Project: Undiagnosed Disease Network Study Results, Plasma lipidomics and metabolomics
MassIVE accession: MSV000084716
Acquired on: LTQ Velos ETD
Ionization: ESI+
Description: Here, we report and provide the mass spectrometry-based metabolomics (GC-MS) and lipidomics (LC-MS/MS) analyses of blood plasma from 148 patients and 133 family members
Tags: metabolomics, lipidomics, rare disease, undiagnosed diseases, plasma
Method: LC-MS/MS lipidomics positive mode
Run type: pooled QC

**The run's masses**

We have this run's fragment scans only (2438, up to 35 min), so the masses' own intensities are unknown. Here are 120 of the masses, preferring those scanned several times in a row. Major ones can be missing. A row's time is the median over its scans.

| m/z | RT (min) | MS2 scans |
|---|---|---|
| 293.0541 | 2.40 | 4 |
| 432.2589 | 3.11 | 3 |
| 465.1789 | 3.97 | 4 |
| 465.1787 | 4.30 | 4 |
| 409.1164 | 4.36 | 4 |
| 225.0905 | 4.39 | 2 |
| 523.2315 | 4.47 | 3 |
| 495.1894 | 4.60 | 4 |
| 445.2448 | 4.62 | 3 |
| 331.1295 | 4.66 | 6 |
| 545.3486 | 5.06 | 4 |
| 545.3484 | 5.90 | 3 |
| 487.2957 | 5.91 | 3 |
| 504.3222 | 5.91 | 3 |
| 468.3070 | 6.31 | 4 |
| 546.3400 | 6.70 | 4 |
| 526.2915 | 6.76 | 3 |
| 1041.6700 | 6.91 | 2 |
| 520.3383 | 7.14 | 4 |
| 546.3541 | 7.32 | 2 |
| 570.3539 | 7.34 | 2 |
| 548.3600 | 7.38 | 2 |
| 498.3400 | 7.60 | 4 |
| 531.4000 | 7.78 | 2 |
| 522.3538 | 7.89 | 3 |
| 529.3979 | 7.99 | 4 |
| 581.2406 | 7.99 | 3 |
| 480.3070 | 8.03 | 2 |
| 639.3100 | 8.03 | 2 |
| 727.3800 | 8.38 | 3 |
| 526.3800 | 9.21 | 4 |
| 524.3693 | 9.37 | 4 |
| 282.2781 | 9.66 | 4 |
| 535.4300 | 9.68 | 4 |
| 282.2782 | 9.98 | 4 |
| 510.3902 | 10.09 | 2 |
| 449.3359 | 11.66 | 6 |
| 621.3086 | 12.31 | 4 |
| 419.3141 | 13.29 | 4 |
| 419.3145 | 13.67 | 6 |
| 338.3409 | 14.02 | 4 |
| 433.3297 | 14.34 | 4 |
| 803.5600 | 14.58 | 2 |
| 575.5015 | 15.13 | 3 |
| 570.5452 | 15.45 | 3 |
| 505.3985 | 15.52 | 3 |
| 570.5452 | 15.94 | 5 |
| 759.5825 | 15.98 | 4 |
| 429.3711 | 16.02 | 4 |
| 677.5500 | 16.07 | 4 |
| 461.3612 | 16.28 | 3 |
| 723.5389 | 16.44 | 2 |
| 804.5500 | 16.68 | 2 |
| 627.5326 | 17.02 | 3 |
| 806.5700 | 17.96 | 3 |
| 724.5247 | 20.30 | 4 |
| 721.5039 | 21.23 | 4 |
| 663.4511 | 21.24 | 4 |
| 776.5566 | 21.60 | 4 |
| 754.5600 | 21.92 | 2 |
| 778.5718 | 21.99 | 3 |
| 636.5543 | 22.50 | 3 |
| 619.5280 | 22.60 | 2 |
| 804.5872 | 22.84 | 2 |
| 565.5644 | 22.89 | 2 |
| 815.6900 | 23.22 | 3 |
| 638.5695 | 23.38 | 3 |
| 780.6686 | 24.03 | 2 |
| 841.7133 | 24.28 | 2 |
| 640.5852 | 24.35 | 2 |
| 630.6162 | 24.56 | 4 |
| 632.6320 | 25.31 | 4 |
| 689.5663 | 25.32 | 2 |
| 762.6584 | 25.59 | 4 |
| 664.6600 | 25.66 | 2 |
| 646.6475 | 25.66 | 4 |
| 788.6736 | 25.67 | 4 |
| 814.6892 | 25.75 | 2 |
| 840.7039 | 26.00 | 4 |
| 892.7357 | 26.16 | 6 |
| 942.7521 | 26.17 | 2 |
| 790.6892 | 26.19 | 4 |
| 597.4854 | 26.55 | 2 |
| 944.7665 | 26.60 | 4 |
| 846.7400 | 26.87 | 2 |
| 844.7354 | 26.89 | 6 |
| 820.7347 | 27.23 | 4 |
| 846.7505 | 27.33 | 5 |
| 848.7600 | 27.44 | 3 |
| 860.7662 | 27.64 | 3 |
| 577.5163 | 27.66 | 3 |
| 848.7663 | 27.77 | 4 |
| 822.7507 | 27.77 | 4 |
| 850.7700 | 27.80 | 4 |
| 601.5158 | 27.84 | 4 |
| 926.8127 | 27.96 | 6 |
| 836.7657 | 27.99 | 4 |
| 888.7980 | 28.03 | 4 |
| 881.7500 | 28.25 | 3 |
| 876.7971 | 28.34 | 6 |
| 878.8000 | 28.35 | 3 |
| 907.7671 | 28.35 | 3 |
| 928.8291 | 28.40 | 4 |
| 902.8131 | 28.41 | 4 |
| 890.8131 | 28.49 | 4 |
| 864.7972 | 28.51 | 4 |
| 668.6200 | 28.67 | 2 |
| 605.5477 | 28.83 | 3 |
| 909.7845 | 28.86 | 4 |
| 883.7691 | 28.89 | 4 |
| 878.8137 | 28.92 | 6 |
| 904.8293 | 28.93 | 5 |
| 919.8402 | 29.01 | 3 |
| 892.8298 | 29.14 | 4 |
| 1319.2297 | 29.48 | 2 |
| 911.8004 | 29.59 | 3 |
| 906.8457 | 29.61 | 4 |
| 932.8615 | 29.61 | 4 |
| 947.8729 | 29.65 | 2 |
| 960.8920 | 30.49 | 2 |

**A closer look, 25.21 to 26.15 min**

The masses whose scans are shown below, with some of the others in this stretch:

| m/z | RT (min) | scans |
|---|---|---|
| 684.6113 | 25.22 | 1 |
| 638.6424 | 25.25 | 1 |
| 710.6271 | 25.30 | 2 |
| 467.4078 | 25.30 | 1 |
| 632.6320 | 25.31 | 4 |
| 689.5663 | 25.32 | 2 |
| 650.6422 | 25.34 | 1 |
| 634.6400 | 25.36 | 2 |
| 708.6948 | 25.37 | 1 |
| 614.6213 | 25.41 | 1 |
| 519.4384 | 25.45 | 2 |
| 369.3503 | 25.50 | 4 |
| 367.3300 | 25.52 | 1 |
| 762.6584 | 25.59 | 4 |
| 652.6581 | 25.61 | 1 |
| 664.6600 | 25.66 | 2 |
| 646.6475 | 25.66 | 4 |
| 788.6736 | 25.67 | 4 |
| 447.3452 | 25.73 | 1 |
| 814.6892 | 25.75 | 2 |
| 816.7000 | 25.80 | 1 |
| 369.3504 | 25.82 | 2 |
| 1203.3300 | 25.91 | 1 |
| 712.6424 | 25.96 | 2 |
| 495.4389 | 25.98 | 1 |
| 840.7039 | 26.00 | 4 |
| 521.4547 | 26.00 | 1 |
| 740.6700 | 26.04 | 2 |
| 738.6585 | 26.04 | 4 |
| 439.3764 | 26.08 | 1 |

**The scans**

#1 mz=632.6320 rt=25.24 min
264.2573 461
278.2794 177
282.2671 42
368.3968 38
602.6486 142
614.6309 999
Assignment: Ion formula probably C42H82NO2+. This scan alone may not settle the call.

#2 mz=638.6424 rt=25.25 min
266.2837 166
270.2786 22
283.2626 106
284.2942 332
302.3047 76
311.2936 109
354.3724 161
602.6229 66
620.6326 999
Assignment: Probably Cer 41:0;O2, C41H83NO3, as [M+H]+. Confidence 0.82.
Annotated peaks:
620.6326: C41H82NO2+ (loss of H2O)
602.6229: C41H80NO+ (loss of 2 H2O)
354.3724: C23H48NO+
311.2936: C20H39O2+
302.3047: C18H40NO2+
284.2942: C18H38NO+
283.2626: C18H35O2+
266.2837: C18H36N+

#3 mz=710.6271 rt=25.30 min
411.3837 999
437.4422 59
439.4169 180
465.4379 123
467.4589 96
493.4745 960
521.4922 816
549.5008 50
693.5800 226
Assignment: Ion C43H84NO6+, likely [M+NH4]+ of C43H80O6; structure open. Confidence 0.93. Likely class: Glycerolipids. This scan alone may not settle the call.
Annotated peaks:
521.4922: C34H65O3+
411.3837: C26H51O3+

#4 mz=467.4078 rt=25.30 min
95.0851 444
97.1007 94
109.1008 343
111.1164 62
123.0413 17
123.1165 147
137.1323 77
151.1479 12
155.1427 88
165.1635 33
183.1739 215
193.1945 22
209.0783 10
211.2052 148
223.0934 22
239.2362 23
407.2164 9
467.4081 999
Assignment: Ion formula probably C29H55O4+.
Annotated peaks:
467.4081: precursor
239.2362: C16H31O+
211.2052: C14H27O+
193.1945: C14H25+
183.1739: C12H23O+
165.1635: C12H21+
155.1427: C10H19O+
137.1323: C10H17+
123.1165: C9H15+
111.1164: C8H15+
109.1008: C8H13+
97.1007: C7H13+
95.0851: C7H11+

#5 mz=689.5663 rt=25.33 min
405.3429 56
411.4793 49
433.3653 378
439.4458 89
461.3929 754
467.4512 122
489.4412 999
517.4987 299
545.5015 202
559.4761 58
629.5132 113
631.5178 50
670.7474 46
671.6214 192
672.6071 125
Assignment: The ion is C41H78NaO6+. This scan alone may not settle the call.

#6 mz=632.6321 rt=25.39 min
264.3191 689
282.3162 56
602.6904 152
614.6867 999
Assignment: Ion formula probably C42H82NO2+. This scan alone may not settle the call. Much of the strong signal is not assigned to this ion.

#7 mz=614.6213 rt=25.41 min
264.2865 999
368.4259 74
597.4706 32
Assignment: Ion formula probably C42H80NO+. This scan alone may not settle the call. Much of the strong signal is not assigned to this ion.

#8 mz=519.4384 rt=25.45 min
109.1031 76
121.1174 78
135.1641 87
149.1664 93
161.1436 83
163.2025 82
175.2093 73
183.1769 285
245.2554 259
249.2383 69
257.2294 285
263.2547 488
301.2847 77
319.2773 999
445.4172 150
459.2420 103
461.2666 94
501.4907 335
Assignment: Ion formula probably C33H59O4+. This scan alone may not settle the call.

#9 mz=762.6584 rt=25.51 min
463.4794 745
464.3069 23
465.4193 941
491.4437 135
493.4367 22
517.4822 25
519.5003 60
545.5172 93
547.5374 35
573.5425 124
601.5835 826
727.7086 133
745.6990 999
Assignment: Ion formula probably C47H88NO6+. This scan alone may not settle the call.

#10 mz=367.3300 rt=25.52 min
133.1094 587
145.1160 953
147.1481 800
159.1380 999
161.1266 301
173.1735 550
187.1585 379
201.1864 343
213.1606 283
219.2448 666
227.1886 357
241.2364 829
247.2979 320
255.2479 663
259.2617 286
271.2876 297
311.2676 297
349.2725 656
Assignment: Neutral losses: C4H8 to 311.2676. By mass alone: 159.1380 C9H19O2+.

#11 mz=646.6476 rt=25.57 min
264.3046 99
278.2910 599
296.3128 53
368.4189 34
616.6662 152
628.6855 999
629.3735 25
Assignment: Ion formula probably C43H84NO2+. Much of the strong signal is not assigned to this ion.

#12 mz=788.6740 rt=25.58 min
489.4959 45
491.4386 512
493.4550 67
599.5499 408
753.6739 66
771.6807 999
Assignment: Ion formula probably C49H90NO6+. This scan alone may not settle the call.

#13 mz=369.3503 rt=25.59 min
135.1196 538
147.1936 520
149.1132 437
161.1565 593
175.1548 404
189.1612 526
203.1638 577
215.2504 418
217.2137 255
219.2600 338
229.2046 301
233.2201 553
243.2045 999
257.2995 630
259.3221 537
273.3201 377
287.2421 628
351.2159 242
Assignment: Ion formula probably C27H45+. This scan alone may not settle the call.

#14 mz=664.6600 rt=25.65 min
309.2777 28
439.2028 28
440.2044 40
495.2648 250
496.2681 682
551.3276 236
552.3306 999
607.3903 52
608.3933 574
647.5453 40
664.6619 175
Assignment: Ion formula probably C43H86NO3+. Much of the strong signal is not assigned to this ion.

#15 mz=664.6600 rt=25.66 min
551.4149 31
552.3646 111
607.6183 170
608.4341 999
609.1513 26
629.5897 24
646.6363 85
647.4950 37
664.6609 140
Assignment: Ion formula probably C43H86NO3+. This scan alone may not settle the call. Much of the strong signal is not assigned to this ion.

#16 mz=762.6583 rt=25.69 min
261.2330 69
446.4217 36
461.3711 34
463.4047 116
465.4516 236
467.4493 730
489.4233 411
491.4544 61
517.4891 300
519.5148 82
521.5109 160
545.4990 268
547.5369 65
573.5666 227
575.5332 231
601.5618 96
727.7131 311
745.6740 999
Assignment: Ion formula probably C47H88NO6+.

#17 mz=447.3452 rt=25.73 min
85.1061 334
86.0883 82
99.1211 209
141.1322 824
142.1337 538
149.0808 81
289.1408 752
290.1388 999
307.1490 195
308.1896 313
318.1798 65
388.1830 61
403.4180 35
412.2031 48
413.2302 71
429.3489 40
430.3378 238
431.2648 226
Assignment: Ion formula probably C28H47O4+. Much of the strong signal is not assigned to this ion.

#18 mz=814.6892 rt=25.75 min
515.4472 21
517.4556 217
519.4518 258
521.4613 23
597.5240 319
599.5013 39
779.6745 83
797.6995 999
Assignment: Ion formula probably C51H92NO6+. This scan alone may not settle the call. Much of the strong signal is not assigned to this ion.

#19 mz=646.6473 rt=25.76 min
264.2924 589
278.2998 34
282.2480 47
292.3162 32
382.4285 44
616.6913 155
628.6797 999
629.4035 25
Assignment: The ion is C43H84NO2+. This scan alone may not settle the call. Much of the strong signal is not assigned to this ion.

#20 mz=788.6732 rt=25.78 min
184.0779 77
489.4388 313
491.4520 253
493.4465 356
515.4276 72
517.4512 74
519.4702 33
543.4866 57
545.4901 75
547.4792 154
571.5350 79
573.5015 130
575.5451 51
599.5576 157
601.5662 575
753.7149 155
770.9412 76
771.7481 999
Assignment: Ion formula probably C49H90NO6+.

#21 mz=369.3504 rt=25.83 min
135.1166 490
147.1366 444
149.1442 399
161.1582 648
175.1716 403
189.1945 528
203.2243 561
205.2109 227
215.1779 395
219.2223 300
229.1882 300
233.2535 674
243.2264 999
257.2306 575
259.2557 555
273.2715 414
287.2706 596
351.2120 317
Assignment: Ion formula probably C27H45+. This scan alone may not settle the call. Much of the strong signal is not assigned to this ion.

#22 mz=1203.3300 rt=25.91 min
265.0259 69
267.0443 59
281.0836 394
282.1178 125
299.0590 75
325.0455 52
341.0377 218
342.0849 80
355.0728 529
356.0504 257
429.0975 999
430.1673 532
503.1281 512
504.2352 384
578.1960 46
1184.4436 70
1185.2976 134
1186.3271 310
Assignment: Likely siloxane background ion. This scan alone may not settle the call. Confidence 0.93.

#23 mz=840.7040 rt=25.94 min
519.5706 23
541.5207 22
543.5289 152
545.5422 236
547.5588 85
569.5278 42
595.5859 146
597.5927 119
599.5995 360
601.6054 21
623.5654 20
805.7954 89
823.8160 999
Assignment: Ion formula probably C53H94NO6+. This scan alone may not settle the call. Much of the strong signal is not assigned to this ion.

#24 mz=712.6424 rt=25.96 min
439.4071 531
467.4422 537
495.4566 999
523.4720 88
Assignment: The ion is C43H86NO6+. This scan alone may not settle the call. Much of the strong signal is not assigned to this ion.

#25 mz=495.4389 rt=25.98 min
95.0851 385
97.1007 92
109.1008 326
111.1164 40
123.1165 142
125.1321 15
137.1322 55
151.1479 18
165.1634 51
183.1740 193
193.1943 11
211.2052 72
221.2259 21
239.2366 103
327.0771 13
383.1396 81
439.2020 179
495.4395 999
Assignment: Ion formula probably C31H59O4+.
Annotated peaks:
495.4395: precursor
239.2366: C16H31O+
221.2259: C16H29+
211.2052: C14H27O+
183.1740: C12H23O+
165.1634: C12H21+
151.1479: C11H19+
137.1322: C10H17+
123.1165: C9H15+
111.1164: C8H15+
109.1008: C8H13+
97.1007: C7H13+
95.0851: C7H11+

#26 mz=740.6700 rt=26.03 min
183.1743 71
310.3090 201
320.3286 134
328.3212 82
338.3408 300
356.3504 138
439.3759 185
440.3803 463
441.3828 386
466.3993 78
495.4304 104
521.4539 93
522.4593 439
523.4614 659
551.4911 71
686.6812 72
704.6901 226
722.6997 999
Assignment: Unknown.

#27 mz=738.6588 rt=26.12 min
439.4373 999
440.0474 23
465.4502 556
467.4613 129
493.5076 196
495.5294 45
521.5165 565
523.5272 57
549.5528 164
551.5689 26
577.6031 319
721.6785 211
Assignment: The ion is C45H88NO6+. This scan alone may not settle the call.

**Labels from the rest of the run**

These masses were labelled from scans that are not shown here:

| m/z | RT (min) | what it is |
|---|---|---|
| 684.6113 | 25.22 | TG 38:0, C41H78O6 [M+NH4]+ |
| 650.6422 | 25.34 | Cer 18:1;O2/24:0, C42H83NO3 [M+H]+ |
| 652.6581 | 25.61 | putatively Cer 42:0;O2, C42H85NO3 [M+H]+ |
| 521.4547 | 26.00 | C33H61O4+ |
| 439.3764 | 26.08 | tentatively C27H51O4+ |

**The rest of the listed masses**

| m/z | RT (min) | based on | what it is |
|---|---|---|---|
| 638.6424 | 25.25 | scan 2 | likely Cer 41:0;O2, C41H83NO3 [M+H]+ |
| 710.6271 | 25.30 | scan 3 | probably C43H80O6 [M+NH4]+ |
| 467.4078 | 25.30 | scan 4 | tentatively C29H55O4+ |
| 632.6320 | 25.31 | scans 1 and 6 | tentatively C42H82NO2+ |
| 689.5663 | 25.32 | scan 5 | probably C41H78NaO6+ |
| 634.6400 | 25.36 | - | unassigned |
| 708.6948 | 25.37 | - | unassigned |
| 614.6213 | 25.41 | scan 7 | tentatively C42H80NO+ (the spectrum may be mixed) |
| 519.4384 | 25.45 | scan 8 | tentatively C33H59O4+ |
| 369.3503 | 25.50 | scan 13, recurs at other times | tentatively C27H45+ (perhaps background, or a peak's tail) |
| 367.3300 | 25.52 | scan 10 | unassigned |
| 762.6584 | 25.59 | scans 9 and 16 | tentatively C47H88NO6+ |
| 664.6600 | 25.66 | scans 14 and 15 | tentatively C43H86NO3+ (the spectrum may be mixed) |
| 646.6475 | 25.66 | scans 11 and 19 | tentatively C43H84NO2+ (the spectrum may be mixed) |
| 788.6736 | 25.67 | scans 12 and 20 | tentatively C49H90NO6+ |
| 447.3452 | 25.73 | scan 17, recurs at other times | tentatively C28H47O4+ (the spectrum may be mixed) (perhaps background, or a peak's tail) |
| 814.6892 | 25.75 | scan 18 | tentatively C51H92NO6+ (the spectrum may be mixed) |
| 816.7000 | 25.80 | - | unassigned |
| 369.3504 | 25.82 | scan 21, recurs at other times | tentatively C27H45+ (the spectrum may be mixed) (perhaps background, or a peak's tail) |
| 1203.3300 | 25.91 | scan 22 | probably a siloxane background ion |
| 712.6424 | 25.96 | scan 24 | probably C43H86NO6+ (the spectrum may be mixed) |
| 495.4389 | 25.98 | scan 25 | tentatively C31H59O4+ |
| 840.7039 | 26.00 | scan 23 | tentatively C53H94NO6+ (the spectrum may be mixed) |
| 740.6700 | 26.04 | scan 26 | unassigned |
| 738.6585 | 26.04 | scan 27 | probably C45H88NO6+ |